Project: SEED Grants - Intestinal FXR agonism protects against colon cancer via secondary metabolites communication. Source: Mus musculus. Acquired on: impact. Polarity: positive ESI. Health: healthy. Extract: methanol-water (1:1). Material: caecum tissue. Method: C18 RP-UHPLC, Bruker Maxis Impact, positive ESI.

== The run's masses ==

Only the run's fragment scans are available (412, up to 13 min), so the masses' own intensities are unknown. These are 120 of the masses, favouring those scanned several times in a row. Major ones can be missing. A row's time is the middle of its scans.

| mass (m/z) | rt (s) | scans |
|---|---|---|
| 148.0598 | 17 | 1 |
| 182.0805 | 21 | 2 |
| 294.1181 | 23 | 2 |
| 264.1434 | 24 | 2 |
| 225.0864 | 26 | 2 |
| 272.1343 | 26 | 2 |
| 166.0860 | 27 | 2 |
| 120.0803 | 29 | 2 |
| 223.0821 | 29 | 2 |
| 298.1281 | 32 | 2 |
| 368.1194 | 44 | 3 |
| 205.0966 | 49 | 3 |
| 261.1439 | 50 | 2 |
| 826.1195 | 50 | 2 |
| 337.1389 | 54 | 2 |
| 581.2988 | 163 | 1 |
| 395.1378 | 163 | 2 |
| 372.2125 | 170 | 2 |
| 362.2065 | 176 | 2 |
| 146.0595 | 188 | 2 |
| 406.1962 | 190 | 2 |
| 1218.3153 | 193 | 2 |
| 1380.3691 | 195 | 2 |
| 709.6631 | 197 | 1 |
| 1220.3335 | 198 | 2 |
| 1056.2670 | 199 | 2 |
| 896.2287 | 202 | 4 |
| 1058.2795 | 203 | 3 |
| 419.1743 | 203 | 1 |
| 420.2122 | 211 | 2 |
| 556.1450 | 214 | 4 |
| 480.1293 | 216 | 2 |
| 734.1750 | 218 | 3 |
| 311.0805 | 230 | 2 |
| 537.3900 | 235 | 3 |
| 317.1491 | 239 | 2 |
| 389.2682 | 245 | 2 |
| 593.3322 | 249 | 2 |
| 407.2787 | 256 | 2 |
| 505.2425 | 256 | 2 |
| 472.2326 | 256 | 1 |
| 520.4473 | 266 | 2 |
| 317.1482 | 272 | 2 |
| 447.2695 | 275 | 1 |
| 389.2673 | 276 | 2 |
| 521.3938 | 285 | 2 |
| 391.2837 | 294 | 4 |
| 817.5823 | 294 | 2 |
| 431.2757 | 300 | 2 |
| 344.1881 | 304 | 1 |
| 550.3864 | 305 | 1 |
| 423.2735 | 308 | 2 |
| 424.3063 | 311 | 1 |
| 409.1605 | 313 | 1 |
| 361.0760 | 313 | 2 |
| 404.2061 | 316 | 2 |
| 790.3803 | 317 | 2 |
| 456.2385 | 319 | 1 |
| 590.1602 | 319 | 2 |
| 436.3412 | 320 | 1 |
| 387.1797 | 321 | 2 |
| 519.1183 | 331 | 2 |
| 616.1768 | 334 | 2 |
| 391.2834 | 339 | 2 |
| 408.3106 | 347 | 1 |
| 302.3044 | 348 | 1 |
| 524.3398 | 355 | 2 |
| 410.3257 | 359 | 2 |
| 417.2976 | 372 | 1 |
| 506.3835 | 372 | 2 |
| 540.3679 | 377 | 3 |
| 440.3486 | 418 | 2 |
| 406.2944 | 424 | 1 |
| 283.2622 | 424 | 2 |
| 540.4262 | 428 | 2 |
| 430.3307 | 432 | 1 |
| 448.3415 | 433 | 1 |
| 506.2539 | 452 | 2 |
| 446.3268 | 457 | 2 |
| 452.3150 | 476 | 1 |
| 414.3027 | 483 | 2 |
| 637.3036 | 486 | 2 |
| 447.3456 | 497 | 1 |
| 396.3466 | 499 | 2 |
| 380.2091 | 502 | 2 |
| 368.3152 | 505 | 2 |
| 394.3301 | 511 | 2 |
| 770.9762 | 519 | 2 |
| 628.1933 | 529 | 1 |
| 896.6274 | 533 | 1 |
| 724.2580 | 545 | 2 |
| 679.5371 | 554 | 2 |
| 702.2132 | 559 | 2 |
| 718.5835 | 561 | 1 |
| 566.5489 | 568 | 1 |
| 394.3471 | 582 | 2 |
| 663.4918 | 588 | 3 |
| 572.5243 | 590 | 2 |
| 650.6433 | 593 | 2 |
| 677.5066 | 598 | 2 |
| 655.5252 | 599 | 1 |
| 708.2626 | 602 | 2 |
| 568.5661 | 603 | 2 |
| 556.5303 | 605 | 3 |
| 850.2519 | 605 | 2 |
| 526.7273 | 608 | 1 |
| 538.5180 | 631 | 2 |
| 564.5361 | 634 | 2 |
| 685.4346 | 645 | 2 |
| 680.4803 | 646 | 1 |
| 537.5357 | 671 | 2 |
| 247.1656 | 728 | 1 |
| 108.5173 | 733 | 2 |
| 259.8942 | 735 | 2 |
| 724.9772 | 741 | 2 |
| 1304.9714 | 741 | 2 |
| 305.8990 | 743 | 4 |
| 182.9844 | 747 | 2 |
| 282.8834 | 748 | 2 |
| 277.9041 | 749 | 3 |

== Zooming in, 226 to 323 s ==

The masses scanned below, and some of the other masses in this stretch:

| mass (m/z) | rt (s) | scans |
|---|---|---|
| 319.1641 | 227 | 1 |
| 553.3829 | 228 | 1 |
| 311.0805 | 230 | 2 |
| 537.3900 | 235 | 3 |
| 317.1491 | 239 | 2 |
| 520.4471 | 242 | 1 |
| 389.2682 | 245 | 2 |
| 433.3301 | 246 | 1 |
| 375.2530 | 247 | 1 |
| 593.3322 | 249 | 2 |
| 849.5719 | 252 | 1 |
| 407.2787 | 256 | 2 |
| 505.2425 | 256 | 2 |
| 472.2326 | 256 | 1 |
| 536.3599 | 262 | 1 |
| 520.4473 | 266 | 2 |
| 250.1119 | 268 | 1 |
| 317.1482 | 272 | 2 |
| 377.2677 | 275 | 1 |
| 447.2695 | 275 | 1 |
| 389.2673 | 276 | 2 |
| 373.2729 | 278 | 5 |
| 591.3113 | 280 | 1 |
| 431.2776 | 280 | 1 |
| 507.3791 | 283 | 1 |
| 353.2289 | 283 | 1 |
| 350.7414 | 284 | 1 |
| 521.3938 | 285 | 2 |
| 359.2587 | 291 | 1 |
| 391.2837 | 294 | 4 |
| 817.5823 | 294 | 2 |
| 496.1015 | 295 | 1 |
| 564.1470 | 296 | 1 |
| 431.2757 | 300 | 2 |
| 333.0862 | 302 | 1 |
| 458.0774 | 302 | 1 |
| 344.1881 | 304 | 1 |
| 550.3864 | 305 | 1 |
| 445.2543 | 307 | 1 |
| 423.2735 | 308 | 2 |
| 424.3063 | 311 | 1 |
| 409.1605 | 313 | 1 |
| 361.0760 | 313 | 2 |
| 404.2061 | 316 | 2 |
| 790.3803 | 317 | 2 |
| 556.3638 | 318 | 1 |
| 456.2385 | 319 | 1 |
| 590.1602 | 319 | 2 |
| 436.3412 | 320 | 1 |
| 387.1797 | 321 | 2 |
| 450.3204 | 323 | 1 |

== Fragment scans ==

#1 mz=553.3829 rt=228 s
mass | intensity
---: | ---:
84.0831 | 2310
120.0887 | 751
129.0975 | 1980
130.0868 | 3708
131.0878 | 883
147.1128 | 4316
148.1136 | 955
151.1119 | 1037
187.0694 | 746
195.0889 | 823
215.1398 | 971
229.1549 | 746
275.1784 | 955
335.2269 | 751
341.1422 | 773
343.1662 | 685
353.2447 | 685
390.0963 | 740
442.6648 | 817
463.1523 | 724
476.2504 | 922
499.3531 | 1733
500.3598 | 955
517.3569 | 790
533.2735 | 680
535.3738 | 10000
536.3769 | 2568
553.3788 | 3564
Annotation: Likely formula C30H52N2O7 ([M+H]+, ion C30H53N2O7+). Likely class: Steroids and steroid derivatives.
Fragment ions:
- m/z 130.0868 C6H12NO2+
- m/z 147.1128 C6H15N2O2+
- m/z 151.1119 C10H15O+
- m/z 187.0694 C7H11N2O4+
- m/z 215.1398 C10H19N2O3+
- m/z 229.1549 C11H21N2O3+
- m/z 275.1784 C21H23+
- m/z 499.3531 C30H47N2O4+ loss of 3 H2O
- m/z 535.3738 C30H51N2O6+ loss of H2O
- m/z 553.3788 C30H53N2O7+ (precursor)
Ranked candidates for C30H52N2O7 [M+H]+:
- CC(CCC(=O)NC(CCCCN)C(=O)O)C1CCC2C3C(O)C(O)C4CC(O)C(O)CC4(C)C3CCC12C (in silico) 0.14
- CC(CCC(=O)NC(CCCCN)C(=O)O)C1CCC2C3C(O)C(O)C4CC(O)CCC4(C)C3CC(O)C12C (in silico) 0.08
- other 0.78

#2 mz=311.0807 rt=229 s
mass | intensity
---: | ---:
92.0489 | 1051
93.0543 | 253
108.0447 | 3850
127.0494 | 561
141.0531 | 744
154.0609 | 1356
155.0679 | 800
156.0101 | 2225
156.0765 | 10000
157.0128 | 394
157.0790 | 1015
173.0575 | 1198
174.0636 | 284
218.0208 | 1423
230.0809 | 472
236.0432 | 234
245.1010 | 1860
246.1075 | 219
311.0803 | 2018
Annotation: [M+H]+ of C12H14N4O4S, probably Sulfadimethoxine, COc1cc(NS(=O)(=O)c2ccc(N)cc2)nc(OC)n1. Likely class: Benzene and substituted derivatives.
Fragment ions:
- m/z 92.0489 C6H6N+ (piece *c1ccc(N)cc1)
- m/z 108.0447 C6H6NO+
- m/z 127.0494 C5H7N2O2+
- m/z 154.0609 C6H8N3O2+ (piece *Nc1cc(OC)nc(OC)n1)
- m/z 156.0101 C6H6NO2S+ (piece *S(=O)(=O)c1ccc(N)cc1)
- m/z 156.0765 C6H10N3O2+ (piece *Nc1cc(OC)nc(OC)n1)
- m/z 173.0575 C9H7N3O+•
- m/z 218.0208 C6H8N3O4S+ (piece *S(=O)(=O)Nc1cc(OC)nc(OC)n1)
- m/z 245.1010 C12H13N4O2+ loss of H2O2S
- m/z 311.0803 C12H15N4O4S+ (precursor)
Ranked candidates for C12H14N4O4S [M+H]+:
- Sulfadimethoxine, COc1cc(NS(=O)(=O)c2ccc(N)cc2)nc(OC)n1 0.78
- sulphamoprine, COc1cc(OC)nc(NS(=O)(=O)c2ccc(N)cc2)n1 0.09
- Sulfadoxine, COc1ncnc(NS(=O)(=O)c2ccc(N)cc2)c1OC 0.05
- other 0.08

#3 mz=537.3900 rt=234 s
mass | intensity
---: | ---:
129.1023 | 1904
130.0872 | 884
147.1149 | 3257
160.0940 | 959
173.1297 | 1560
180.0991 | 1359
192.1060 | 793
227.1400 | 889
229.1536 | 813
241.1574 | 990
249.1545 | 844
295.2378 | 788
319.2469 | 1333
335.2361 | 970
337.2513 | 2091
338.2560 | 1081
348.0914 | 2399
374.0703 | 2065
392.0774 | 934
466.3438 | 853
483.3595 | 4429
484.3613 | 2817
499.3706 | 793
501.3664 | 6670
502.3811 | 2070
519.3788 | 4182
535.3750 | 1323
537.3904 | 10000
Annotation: [M+H]+ of C30H52N2O6; a weak lead is Lys-CA, CC(CCC(=O)NC(CCCCN)C(=O)O)C1CCC2C3C(O)CC4CC(O)CCC4(C)C3CC(O)C12C or something close to it. Likely class: Steroids and steroid derivatives.
Fragment ions:
- m/z 129.1023 C6H13N2O+
- m/z 229.1536 C11H21N2O3+
- m/z 241.1574 C17H21O+
- m/z 295.2378 C17H31N2O2+
- m/z 319.2469 C17H35O5+
- m/z 338.2560 C19H34N2O3+•
- m/z 483.3595 C30H47N2O3+ loss of 3 H2O
- m/z 484.3613 C27H50NO6+ loss of C3H3N
- m/z 499.3706 C27H51N2O6+ loss of C3H2
- m/z 501.3664 C30H49N2O4+ loss of 2 H2O
- m/z 519.3788 C30H51N2O5+ loss of H2O
- m/z 537.3904 C30H53N2O6+ (precursor)
Ranked candidates for C30H52N2O6 [M+H]+:
- Lys-CA, CC(CCC(=O)NC(CCCCN)C(=O)O)C1CCC2C3C(O)CC4CC(O)CCC4(C)C3CC(O)C12C 0.16
- CC(CCC(=O)C(N)(CCCCN)C(=O)O)C1CCC2C3C(O)CC4CC(O)CCC4(C)C3CC(O)C12C 0.06
- CC(CCC(=O)NCCCCC(N)C(=O)O)C1CCC2C3C(O)C(O)C4CC(O)CCC4(C)C3CCC12C (in silico) 0.04
- other 0.74

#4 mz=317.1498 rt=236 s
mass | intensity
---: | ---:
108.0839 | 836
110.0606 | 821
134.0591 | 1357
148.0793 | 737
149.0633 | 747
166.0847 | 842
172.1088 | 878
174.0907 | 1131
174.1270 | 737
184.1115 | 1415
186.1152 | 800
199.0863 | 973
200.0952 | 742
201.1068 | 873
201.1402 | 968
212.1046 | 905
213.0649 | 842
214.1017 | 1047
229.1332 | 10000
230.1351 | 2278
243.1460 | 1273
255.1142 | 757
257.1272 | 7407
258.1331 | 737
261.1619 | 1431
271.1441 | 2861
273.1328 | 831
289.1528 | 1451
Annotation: Likely formula C17H20N2O4 ([M+H]+, ion C17H21N2O4+).
Fragment ions:
- m/z 110.0606 C6H8NO+
- m/z 134.0591 C8H8NO+
- m/z 166.0847 C9H12NO2+
- m/z 174.0907 C11H12NO+
- m/z 174.1270 C12H16N+
- m/z 184.1115 C13H14N+
- m/z 199.0863 C12H11N2O+
- m/z 213.0649 C12H9N2O2+
- m/z 229.1332 C14H17N2O+ loss of C3H4O3
- m/z 257.1272 C15H17N2O2+ loss of C2H4O2
- m/z 271.1441 C16H19N2O2+ loss of CH2O2
- m/z 289.1528 C16H21N2O3+ loss of CO

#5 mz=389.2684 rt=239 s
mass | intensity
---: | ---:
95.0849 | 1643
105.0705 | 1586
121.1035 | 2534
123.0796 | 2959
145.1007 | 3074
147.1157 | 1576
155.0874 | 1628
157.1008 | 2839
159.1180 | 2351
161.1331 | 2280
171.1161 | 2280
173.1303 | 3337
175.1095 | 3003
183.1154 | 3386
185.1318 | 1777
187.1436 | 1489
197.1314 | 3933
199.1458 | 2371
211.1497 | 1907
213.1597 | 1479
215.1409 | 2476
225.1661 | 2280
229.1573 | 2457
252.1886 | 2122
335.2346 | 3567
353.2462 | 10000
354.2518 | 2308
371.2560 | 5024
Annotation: The ion is C24H37O4+. Likely class: Steroids and steroid derivatives.
Fragment ions:
- m/z 95.0849 C7H11+
- m/z 105.0705 C8H9+
- m/z 123.0796 C8H11O+
- m/z 145.1007 C11H13+
- m/z 147.1157 C11H15+
- m/z 157.1008 C12H13+
- m/z 171.1161 C13H15+
- m/z 183.1154 C14H15+
- m/z 185.1318 C14H17+
- m/z 197.1314 C15H17+
- m/z 215.1409 C15H19O+
- m/z 229.1573 C16H21O+
- m/z 335.2346 C24H31O+ loss of 3 H2O
- m/z 353.2462 C24H33O2+ loss of 2 H2O
- m/z 371.2560 C24H35O3+ loss of H2O

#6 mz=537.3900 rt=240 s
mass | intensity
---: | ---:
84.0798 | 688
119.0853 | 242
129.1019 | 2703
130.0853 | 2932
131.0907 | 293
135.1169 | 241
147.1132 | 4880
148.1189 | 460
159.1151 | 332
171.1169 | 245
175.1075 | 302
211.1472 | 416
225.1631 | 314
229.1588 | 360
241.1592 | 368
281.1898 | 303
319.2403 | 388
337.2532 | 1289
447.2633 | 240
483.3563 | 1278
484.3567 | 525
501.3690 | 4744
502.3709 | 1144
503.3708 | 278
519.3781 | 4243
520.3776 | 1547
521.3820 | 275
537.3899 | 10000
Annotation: Likely formula C30H52N2O6 ([M+H]+, ion C30H53N2O6+). Likely class: Steroids and steroid derivatives.
Fragment ions:
- m/z 84.0798 C5H10N+
- m/z 119.0853 C9H11+
- m/z 129.1019 C6H13N2O+
- m/z 130.0853 C6H12NO2+
- m/z 135.1169 C10H15+
- m/z 147.1132 C6H15N2O2+
- m/z 171.1169 C13H15+
- m/z 175.1075 C7H15N2O3+
- m/z 211.1472 C16H19+
- m/z 225.1631 C17H21+
- m/z 229.1588 C16H21O+
- m/z 241.1592 C17H21O+
- m/z 281.1898 C20H25O+
- m/z 483.3563 C30H47N2O3+ loss of 3 H2O
- m/z 501.3690 C30H49N2O4+ loss of 2 H2O
- m/z 519.3781 C30H51N2O5+ loss of H2O
- m/z 537.3899 C30H53N2O6+ (precursor)

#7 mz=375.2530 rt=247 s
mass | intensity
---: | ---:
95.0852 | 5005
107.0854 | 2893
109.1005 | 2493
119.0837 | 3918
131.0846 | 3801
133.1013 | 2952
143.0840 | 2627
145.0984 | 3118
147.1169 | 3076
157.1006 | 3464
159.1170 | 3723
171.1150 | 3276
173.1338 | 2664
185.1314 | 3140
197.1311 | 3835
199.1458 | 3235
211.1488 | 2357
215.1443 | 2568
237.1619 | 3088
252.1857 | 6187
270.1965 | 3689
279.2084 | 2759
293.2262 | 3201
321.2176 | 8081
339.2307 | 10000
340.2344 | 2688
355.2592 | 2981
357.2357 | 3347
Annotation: The ion is C23H35O4+.
Fragment ions:
- m/z 95.0852 C7H11+
- m/z 107.0854 C8H11+
- m/z 109.1005 C8H13+
- m/z 131.0846 C10H11+
- m/z 133.1013 C10H13+
- m/z 143.0840 C11H11+
- m/z 147.1169 C11H15+
- m/z 157.1006 C12H13+
- m/z 159.1170 C12H15+
- m/z 185.1314 C14H17+
- m/z 197.1311 C15H17+
- m/z 211.1488 C16H19+
- m/z 252.1857 C19H24+•
- m/z 270.1965 C19H26O+•
- m/z 279.2084 C21H27+
- m/z 293.2262 C22H29+
- m/z 339.2307 C23H31O2+ loss of 2 H2O

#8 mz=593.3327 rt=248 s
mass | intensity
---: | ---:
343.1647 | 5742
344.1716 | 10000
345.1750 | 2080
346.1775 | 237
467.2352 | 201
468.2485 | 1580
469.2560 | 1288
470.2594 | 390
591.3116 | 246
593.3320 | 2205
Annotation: Likely formula C33H44N4O6 ([M+H]+, ion C33H45N4O6+). Likely class: Tetrapyrroles and derivatives.
Fragment ions:
- m/z 343.1647 C19H23N2O4+
- m/z 344.1716 C19H24N2O4+•
- m/z 468.2485 C26H34N3O5+
- m/z 469.2560 C28H37O6+
- m/z 593.3320 C33H45N4O6+ (precursor)
Ranked candidates for C33H44N4O6 [M+H]+:
- CCC1=C(C)C(Cc2[nH]c(C=C3N=C(CC4NC(=O)C(C)C4CC)C(C)=C3CCC(=O)O)c(CCC(=O)O)c2C)NC1=O (in silico) 0.16
- other 0.84

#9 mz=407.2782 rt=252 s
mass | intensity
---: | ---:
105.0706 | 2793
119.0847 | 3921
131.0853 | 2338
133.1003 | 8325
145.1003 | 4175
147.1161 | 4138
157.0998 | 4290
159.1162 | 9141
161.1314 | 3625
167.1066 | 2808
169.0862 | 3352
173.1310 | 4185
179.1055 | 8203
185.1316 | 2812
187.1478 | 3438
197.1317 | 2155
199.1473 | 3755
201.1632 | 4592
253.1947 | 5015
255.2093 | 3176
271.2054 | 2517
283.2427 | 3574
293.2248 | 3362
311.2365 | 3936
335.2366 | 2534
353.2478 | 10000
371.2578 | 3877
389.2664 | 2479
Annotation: The ion is C24H39O5+. Likely class: Steroids and steroid derivatives.
Fragment ions:
- m/z 105.0706 C8H9+
- m/z 119.0847 C9H11+
- m/z 131.0853 C10H11+
- m/z 133.1003 C10H13+
- m/z 145.1003 C11H13+
- m/z 147.1161 C11H15+
- m/z 157.0998 C12H13+
- m/z 159.1162 C12H15+
- m/z 161.1314 C12H17+
- m/z 167.1066 C10H15O2+
- m/z 169.0862 C9H13O3+
- m/z 173.1310 C13H17+
- m/z 179.1055 C11H15O2+
- m/z 185.1316 C14H17+
- m/z 187.1478 C14H19+
- m/z 197.1317 C15H17+
- m/z 199.1473 C15H19+
- m/z 201.1632 C15H21+
- m/z 255.2093 C19H27+
- m/z 271.2054 C19H27O+
- m/z 283.2427 C21H31+
- m/z 293.2248 C22H29+
- m/z 311.2365 C22H31O+
- m/z 335.2366 C24H31O+
- m/z 353.2478 C24H33O2+ loss of 3 H2O
- m/z 371.2578 C24H35O3+ loss of 2 H2O
- m/z 389.2664 C24H37O4+ loss of H2O

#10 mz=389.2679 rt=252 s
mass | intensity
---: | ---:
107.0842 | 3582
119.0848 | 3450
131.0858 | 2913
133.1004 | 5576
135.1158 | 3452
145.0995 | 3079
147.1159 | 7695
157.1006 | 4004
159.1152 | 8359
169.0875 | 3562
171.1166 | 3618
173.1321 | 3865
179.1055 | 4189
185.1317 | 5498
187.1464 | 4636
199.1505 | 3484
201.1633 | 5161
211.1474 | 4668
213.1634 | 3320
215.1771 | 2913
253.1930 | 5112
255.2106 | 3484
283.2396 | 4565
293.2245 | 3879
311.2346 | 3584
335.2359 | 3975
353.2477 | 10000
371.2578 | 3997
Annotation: The ion is C24H37O4+. Likely class: Steroids and steroid derivatives.
Fragment ions:
- m/z 107.0842 C8H11+
- m/z 119.0848 C9H11+
- m/z 131.0858 C10H11+
- m/z 133.1004 C10H13+
- m/z 135.1158 C10H15+
- m/z 147.1159 C11H15+
- m/z 157.1006 C12H13+
- m/z 159.1152 C12H15+
- m/z 171.1166 C13H15+
- m/z 173.1321 C13H17+
- m/z 179.1055 C11H15O2+
- m/z 185.1317 C14H17+
- m/z 187.1464 C14H19+
- m/z 201.1633 C15H21+
- m/z 211.1474 C16H19+
- m/z 213.1634 C16H21+
- m/z 253.1930 C19H25+
- m/z 255.2106 C19H27+
- m/z 283.2396 C21H31+
- m/z 293.2245 C22H29+
- m/z 311.2346 C22H31O+ loss of C2H6O3
- m/z 335.2359 C24H31O+ loss of 3 H2O
- m/z 353.2477 C24H33O2+ loss of 2 H2O
- m/z 371.2578 C24H35O3+ loss of H2O

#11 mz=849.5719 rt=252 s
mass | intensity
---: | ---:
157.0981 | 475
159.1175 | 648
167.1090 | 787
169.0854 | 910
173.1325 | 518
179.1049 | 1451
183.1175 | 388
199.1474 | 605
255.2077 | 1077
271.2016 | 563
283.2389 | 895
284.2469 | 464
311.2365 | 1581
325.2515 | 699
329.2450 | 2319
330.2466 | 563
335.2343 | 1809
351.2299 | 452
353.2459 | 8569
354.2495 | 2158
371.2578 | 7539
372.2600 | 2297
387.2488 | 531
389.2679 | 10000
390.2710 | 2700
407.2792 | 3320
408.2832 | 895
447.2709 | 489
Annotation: The ion is C48H81O12+. Likely class: Steroids and steroid derivatives.
Fragment ions:
- m/z 169.0854 C9H13O3+
- m/z 173.1325 C13H17+
- m/z 179.1049 C11H15O2+
- m/z 199.1474 C15H19+
- m/z 311.2365 C22H31O+
- m/z 325.2515 C23H33O+
- m/z 329.2450 C22H33O2+
- m/z 335.2343 C24H31O+
- m/z 351.2299 C24H31O2+
- m/z 353.2459 C24H33O2+
- m/z 371.2578 C24H35O3+
- m/z 389.2679 C24H37O4+
- m/z 407.2792 C24H39O5+
- m/z 447.2709 C26H39O6+

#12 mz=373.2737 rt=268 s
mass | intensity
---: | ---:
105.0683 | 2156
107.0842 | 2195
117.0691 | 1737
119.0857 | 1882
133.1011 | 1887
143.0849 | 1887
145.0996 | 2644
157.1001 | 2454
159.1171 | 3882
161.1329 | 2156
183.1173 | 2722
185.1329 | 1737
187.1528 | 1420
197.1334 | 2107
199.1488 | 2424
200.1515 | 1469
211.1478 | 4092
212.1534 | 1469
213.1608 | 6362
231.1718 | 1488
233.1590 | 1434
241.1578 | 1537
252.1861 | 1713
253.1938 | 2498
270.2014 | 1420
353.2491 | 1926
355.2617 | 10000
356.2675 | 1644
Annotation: cholic acid, CC(CCC(=O)O)C1CCC2C3C(O)CC4CC(O)CCC4(C)C3CC(O)C12C or a close isomer (C24H40O5, [M+H-2H2O]+). Likely class: Steroids and steroid derivatives.
Fragment ions:
- m/z 107.0842 C8H11+
- m/z 117.0691 C9H9+
- m/z 119.0857 C9H11+
- m/z 133.1011 C10H13+
- m/z 143.0849 C11H11+
- m/z 145.0996 C11H13+
- m/z 157.1001 C12H13+
- m/z 159.1171 C12H15+
- m/z 161.1329 C12H17+
- m/z 183.1173 C14H15+
- m/z 185.1329 C14H17+
- m/z 199.1488 C15H19+
- m/z 211.1478 C16H19+
- m/z 241.1578 C17H21O+
- m/z 252.1861 C19H24+•
- m/z 253.1938 C19H25+
- m/z 355.2617 C24H35O2+ loss of H2O
Ranked candidates for C24H40O5 [M+H-2H2O]+:
- cholic acid, CC(CCC(=O)O)C1CCC2C3C(O)CC4CC(O)CCC4(C)C3CC(O)C12C 0.30
- 6a,12a-Dihydroxylithocholic acid, CC(CCC(=O)O)C1CCC2C3CC(O)C4CC(O)CCC4(C)C3CC(O)C12C 0.06
- CC(CCC(=O)O)C1CCC2C3C(O)CC4CC(O)CCC4(C)C3C(O)CC12C 0.05
- CC(CCC(=O)O)C1CC2C3C(O)CC4CC(O)CCC4(C)C3CC(O)C2(C)C1 0.04
- other 0.55

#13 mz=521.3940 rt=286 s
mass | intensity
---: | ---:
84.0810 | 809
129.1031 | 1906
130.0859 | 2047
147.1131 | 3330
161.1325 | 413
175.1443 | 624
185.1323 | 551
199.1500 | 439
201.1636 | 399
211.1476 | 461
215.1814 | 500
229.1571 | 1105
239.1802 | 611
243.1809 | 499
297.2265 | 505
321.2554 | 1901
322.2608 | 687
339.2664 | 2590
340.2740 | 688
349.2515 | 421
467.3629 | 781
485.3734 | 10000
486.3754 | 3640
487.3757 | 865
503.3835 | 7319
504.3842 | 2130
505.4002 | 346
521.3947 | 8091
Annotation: [M+H]+ of Lys-DCA (C30H52N2O5); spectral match. CC(CCC(=O)NC(CCCCN)C(=O)O)C1CCC2C3CCC4CC(O)CCC4(C)C3CC(O)C12C.
Fragment ions:
- m/z 84.0810 C5H10N+
- m/z 130.0859 C6H12NO2+ (piece *C(CCCCN)C(=O)O)
- m/z 147.1131 C6H15N2O2+ (piece *NC(CCCCN)C(=O)O)
- m/z 161.1325 C12H17+
- m/z 175.1443 C8H19N2O2+
- m/z 185.1323 C14H17+
- m/z 201.1636 C15H21+
- m/z 211.1476 C16H19+
- m/z 229.1571 C16H21O+
- m/z 239.1802 C18H23+
- m/z 467.3629 C30H47N2O2+ loss of 3 H2O
- m/z 485.3734 C30H49N2O3+ loss of 2 H2O
- m/z 503.3835 C30H51N2O4+ loss of H2O
- m/z 521.3947 C30H53N2O5+ (precursor)

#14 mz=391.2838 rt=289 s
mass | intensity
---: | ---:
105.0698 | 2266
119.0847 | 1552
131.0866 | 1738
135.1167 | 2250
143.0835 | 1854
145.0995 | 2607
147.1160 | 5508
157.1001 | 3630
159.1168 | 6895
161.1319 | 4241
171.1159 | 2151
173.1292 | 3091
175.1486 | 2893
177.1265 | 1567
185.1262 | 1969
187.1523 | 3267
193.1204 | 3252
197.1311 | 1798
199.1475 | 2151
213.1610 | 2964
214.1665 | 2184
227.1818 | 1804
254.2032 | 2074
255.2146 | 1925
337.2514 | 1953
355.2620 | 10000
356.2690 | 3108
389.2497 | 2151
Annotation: The ion is C24H39O4+. Likely class: Steroids and steroid derivatives.
Fragment ions:
- m/z 105.0698 C8H9+
- m/z 119.0847 C9H11+
- m/z 135.1167 C10H15+
- m/z 147.1160 C11H15+
- m/z 157.1001 C12H13+
- m/z 159.1168 C12H15+
- m/z 161.1319 C12H17+
- m/z 171.1159 C13H15+
- m/z 175.1486 C13H19+
- m/z 177.1265 C12H17O+
- m/z 193.1204 C12H17O2+
- m/z 197.1311 C15H17+
- m/z 199.1475 C15H19+
- m/z 254.2032 C19H26+•
- m/z 337.2514 C24H33O+ loss of 3 H2O
- m/z 355.2620 C24H35O2+ loss of 2 H2O
- m/z 356.2690 C24H36O2+•

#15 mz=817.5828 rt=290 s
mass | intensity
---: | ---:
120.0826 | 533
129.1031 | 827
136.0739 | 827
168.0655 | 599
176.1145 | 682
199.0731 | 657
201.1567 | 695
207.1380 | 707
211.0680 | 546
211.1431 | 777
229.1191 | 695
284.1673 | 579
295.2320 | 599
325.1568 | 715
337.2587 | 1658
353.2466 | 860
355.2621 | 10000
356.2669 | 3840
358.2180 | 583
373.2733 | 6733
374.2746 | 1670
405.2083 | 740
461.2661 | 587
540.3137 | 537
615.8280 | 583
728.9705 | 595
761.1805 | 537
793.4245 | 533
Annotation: The ion is C48H81O10+.
Fragment ions:
- m/z 207.1380 C13H19O2+
- m/z 325.1568 C24H21O+
- m/z 337.2587 C17H37O6+
- m/z 353.2466 C24H33O2+
- m/z 355.2621 C24H35O2+
- m/z 373.2733 C24H37O3+
- m/z 405.2083 C19H33O9+

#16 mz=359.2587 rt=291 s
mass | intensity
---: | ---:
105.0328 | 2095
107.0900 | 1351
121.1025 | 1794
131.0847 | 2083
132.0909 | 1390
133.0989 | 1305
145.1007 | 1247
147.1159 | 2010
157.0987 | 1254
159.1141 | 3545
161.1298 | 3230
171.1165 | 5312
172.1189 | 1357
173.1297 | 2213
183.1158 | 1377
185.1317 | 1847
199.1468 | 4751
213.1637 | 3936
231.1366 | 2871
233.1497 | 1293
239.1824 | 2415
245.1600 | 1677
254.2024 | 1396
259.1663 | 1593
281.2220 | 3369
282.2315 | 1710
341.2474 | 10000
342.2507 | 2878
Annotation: The ion is C23H35O3+. Likely class: Steroids and steroid derivatives.
Fragment ions:
- m/z 105.0328 C7H5O+
- m/z 131.0847 C10H11+
- m/z 145.1007 C11H13+
- m/z 147.1159 C11H15+
- m/z 171.1165 C13H15+
- m/z 183.1158 C14H15+
- m/z 185.1317 C14H17+
- m/z 199.1468 C15H19+
- m/z 213.1637 C16H21+
- m/z 231.1366 C15H19O2+
- m/z 254.2024 C19H26+•
- m/z 282.2315 C21H30+•
- m/z 341.2474 C23H33O2+ loss of H2O

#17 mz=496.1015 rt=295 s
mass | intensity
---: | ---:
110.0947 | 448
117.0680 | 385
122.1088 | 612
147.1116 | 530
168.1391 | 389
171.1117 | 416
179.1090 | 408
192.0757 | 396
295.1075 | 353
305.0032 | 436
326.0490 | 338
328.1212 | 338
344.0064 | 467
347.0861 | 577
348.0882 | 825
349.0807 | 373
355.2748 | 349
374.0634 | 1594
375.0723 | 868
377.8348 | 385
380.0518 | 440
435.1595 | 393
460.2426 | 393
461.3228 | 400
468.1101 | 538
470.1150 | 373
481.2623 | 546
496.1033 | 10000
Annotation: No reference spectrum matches. Formula: undetermined. By mass alone: 147.1116 C6H15N2O2+.

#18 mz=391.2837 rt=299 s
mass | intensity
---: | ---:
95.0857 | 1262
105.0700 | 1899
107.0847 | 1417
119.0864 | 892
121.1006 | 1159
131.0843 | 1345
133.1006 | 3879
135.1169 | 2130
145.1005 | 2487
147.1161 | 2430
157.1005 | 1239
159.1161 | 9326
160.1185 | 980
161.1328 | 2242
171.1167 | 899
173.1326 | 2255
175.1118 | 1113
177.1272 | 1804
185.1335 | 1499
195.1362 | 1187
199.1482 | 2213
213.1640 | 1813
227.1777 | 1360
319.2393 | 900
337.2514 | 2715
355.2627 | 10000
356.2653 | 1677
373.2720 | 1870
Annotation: The ion is C24H39O4+. Likely class: Steroids and steroid derivatives.
Fragment ions:
- m/z 95.0857 C7H11+
- m/z 105.0700 C8H9+
- m/z 107.0847 C8H11+
- m/z 121.1006 C9H13+
- m/z 131.0843 C10H11+
- m/z 133.1006 C10H13+
- m/z 135.1169 C10H15+
- m/z 145.1005 C11H13+
- m/z 147.1161 C11H15+
- m/z 157.1005 C12H13+
- m/z 159.1161 C12H15+
- m/z 161.1328 C12H17+
- m/z 171.1167 C13H15+
- m/z 173.1326 C13H17+
- m/z 175.1118 C12H15O+
- m/z 177.1272 C12H17O+
- m/z 195.1362 C12H19O2+
- m/z 199.1482 C15H19+
- m/z 213.1640 C16H21+
- m/z 227.1777 C17H23+
- m/z 319.2393 C24H31+
- m/z 337.2514 C24H33O+ loss of 3 H2O
- m/z 355.2627 C24H35O2+ loss of 2 H2O
- m/z 373.2720 C24H37O3+ loss of H2O

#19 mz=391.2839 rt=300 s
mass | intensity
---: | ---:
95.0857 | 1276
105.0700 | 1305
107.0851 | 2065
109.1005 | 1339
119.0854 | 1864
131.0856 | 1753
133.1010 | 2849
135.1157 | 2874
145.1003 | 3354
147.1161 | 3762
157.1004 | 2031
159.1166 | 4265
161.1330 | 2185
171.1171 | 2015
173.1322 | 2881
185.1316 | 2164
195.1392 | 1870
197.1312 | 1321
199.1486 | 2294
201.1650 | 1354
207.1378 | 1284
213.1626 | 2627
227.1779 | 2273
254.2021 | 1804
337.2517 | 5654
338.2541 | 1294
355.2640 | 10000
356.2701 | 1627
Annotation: The ion is C24H39O4+. Likely class: Steroids and steroid derivatives.
Fragment ions:
- m/z 95.0857 C7H11+
- m/z 105.0700 C8H9+
- m/z 107.0851 C8H11+
- m/z 109.1005 C8H13+
- m/z 119.0854 C9H11+
- m/z 131.0856 C10H11+
- m/z 133.1010 C10H13+
- m/z 135.1157 C10H15+
- m/z 145.1003 C11H13+
- m/z 147.1161 C11H15+
- m/z 157.1004 C12H13+
- m/z 159.1166 C12H15+
- m/z 161.1330 C12H17+
- m/z 171.1171 C13H15+
- m/z 173.1322 C13H17+
- m/z 185.1316 C14H17+
- m/z 197.1312 C15H17+
- m/z 199.1486 C15H19+
- m/z 207.1378 C13H19O2+
- m/z 213.1626 C16H21+
- m/z 227.1779 C17H23+
- m/z 254.2021 C19H26+•
- m/z 337.2517 C24H33O+ loss of 3 H2O
- m/z 355.2640 C24H35O2+ loss of 2 H2O

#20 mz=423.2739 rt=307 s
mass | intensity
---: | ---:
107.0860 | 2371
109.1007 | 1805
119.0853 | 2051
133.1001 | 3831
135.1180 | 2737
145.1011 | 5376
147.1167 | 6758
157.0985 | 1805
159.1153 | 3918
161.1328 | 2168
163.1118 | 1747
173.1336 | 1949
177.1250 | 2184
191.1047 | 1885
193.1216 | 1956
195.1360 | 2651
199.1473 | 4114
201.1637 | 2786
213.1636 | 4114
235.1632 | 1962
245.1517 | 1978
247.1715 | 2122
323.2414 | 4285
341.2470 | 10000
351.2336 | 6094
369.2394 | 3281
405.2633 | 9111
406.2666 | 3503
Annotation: Likely formula C24H38O6 ([M+H]+, ion C24H39O6+).
Fragment ions:
- m/z 107.0860 C8H11+
- m/z 109.1007 C8H13+
- m/z 119.0853 C9H11+
- m/z 133.1001 C10H13+
- m/z 145.1011 C11H13+
- m/z 147.1167 C11H15+
- m/z 159.1153 C12H15+
- m/z 161.1328 C12H17+
- m/z 163.1118 C11H15O+
- m/z 193.1216 C12H17O2+
- m/z 195.1360 C12H19O2+
- m/z 199.1473 C15H19+
- m/z 201.1637 C15H21+
- m/z 213.1636 C16H21+
- m/z 245.1517 C16H21O2+
- m/z 323.2414 C16H35O6+
- m/z 341.2470 C23H33O2+
- m/z 369.2394 C24H33O3+ loss of 3 H2O
- m/z 405.2633 C24H37O5+ loss of H2O

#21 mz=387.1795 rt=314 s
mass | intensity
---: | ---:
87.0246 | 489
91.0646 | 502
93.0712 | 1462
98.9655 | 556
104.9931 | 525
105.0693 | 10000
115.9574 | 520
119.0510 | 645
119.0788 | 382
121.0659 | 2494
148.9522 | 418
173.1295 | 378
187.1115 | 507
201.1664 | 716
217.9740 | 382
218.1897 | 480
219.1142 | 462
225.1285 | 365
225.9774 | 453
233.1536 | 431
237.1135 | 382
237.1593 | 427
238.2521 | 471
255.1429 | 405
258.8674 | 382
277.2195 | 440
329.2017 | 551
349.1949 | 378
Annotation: Tentatively Cc1ccc(C2OC3COC(c4ccc(C)cc4)OC3C(C(O)CO)O2)cc1 (C22H26O6, [M+H]+).
Fragment ions:
- m/z 105.0693 C8H9+
- m/z 187.1115 C13H15O+
- m/z 233.1536 C15H21O2+
Ranked candidates for C22H26O6 [M+H]+:
- Cc1ccc(C2OC3COC(c4ccc(C)cc4)OC3C(C(O)CO)O2)cc1 0.67
- other 0.33

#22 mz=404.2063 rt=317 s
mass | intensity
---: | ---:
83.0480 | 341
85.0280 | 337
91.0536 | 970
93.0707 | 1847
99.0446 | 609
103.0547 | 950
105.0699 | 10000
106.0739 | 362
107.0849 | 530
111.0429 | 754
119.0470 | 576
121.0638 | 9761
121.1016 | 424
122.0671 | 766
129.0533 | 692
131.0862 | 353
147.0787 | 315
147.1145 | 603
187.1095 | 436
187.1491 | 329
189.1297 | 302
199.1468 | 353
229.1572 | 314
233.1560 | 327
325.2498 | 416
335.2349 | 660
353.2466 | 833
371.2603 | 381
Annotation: Elutes with scan 21, and the two masses fit one molecule, C22H26O6, as [M+H]+ there and [M+NH4]+ here. That would make the ion C22H30NO6+.
Fragment ions:
- m/z 91.0536 C7H7+
- m/z 99.0446 C5H7O2+
- m/z 103.0547 C8H7+
- m/z 105.0699 C8H9+
- m/z 107.0849 C8H11+
- m/z 111.0429 C6H7O2+
- m/z 121.0638 C8H9O+
- m/z 121.1016 C9H13+
- m/z 129.0533 C6H9O3+
Ranked candidates for C22H26O6 [M+NH4]+:
- Cc1ccc(C2OC3COC(c4ccc(C)cc4)OC3C(C(O)CO)O2)cc1 0.46
- Cc1ccc(C2OCC(C(O)C(O)C3COC(c4ccc(C)cc4)O3)O2)cc1 0.08
- Cc1ccccc1C1OC2COC(c3ccccc3C)OC2C(C(O)CO)O1 0.05
- Cc1ccc(C2OCC(C3OC(c4ccc(C)cc4)OC3C(O)CO)O2)cc1 0.05
- other 0.36

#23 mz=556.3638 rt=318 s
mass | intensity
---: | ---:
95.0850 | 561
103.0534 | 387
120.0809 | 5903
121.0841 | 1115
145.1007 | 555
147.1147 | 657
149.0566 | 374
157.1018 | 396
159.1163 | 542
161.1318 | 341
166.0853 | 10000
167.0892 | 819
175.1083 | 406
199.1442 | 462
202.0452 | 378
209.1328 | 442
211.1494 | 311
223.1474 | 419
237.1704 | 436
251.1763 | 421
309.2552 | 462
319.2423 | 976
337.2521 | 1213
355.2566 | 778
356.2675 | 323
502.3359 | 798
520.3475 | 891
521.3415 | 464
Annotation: Phe-CA, CC(CCC(=O)NC(Cc1ccccc1)C(=O)O)C1CCC2C3C(O)CC4CC(O)CCC4(C)C3CC(O)C12C or a close isomer (C33H49NO6, [M+H]+). Likely class: Steroids and steroid derivatives.
Fragment ions:
- m/z 95.0850 C7H11+
- m/z 120.0809 C8H10N+
- m/z 145.1007 C11H13+
- m/z 159.1163 C12H15+
- m/z 166.0853 C9H12NO2+
- m/z 209.1328 C16H17+
- m/z 223.1474 C17H19+
- m/z 237.1704 C11H25O5+
- m/z 309.2552 C23H33+
- m/z 319.2423 C24H31+
- m/z 337.2521 C24H33O+

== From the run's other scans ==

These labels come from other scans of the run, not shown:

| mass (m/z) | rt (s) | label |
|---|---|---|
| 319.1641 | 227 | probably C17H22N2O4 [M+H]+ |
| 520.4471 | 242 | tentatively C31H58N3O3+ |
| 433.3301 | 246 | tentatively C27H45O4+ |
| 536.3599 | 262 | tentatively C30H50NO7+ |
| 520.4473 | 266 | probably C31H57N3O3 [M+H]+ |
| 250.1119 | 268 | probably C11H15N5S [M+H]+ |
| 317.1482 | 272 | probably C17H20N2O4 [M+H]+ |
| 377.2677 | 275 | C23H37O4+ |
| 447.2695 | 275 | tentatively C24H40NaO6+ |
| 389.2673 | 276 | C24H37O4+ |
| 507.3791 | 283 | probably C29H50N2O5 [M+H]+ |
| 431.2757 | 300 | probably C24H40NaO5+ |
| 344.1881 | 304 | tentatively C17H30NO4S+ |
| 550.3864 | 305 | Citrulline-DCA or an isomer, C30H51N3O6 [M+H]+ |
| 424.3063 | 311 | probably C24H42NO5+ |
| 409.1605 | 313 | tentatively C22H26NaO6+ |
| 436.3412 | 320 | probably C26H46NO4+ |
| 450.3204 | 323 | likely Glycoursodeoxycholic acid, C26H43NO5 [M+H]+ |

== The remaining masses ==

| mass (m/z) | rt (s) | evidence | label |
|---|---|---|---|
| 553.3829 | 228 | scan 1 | probably C30H52N2O7 [M+H]+ |
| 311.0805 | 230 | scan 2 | likely Sulfadimethoxine, C12H14N4O4S [M+H]+, often an added standard |
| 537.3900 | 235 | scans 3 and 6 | tentatively Lys-CA or an isomer, C30H52N2O6 [M+H]+ |
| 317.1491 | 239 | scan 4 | probably C17H20N2O4 [M+H]+ |
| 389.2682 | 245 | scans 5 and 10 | C24H37O4+ |
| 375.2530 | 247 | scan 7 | C23H35O4+ |
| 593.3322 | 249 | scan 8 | probably C33H44N4O6 [M+H]+ |
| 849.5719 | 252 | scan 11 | C48H81O12+ |
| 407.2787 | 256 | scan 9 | C24H39O5+ |
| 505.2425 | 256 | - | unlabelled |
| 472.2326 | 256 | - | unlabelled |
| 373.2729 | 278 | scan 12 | cholic acid or an isomer, C24H40O5 [M+H-2H2O]+ |
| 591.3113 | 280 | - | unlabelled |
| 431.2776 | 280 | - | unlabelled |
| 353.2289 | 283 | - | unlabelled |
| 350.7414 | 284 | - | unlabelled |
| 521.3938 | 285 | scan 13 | putatively Lys-DCA, C30H52N2O5 [M+H]+ |
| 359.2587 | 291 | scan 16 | C23H35O3+ |
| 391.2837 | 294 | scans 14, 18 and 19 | C24H39O4+ |
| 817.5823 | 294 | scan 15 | C48H81O10+ |
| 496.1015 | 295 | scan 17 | unlabelled |
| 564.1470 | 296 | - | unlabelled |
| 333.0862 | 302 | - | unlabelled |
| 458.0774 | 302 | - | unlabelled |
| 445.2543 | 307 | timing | probably [M+Na]+ of the molecule that gives 423.2735 (C24H38O6) |
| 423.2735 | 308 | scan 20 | probably C24H38O6 [M+H]+ |
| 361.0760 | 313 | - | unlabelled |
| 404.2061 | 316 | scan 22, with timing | probably [M+NH4]+ of the molecule that gives 387.1797 (C22H26O6) |
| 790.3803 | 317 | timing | probably [2M+NH4]+ of the molecule that gives 387.1797 (C22H26O6) |
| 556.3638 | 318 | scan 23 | Phe-CA or an isomer, C33H49NO6 [M+H]+ |
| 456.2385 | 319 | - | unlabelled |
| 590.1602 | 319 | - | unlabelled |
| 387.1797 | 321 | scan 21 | tentatively Cc1ccc(C2OC3COC(c4ccc(C)cc4)OC3C(C(O)CO)O2)cc1, C22H26O6 [M+H]+ |

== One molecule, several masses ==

- At 308 s, 2 masses probably come from one molecule, C24H38O6: 423.2735 [M+H]+ and 445.2543 [M+Na]+.
- At 321 s, 3 masses probably come from one molecule, tentatively Cc1ccc(C2OC3COC(c4ccc(C)cc4)OC3C(C(O)CO)O2)cc1 (C22H26O6): 387.1797 [M+H]+, 404.2061 [M+NH4]+ and 790.3803 [2M+NH4]+.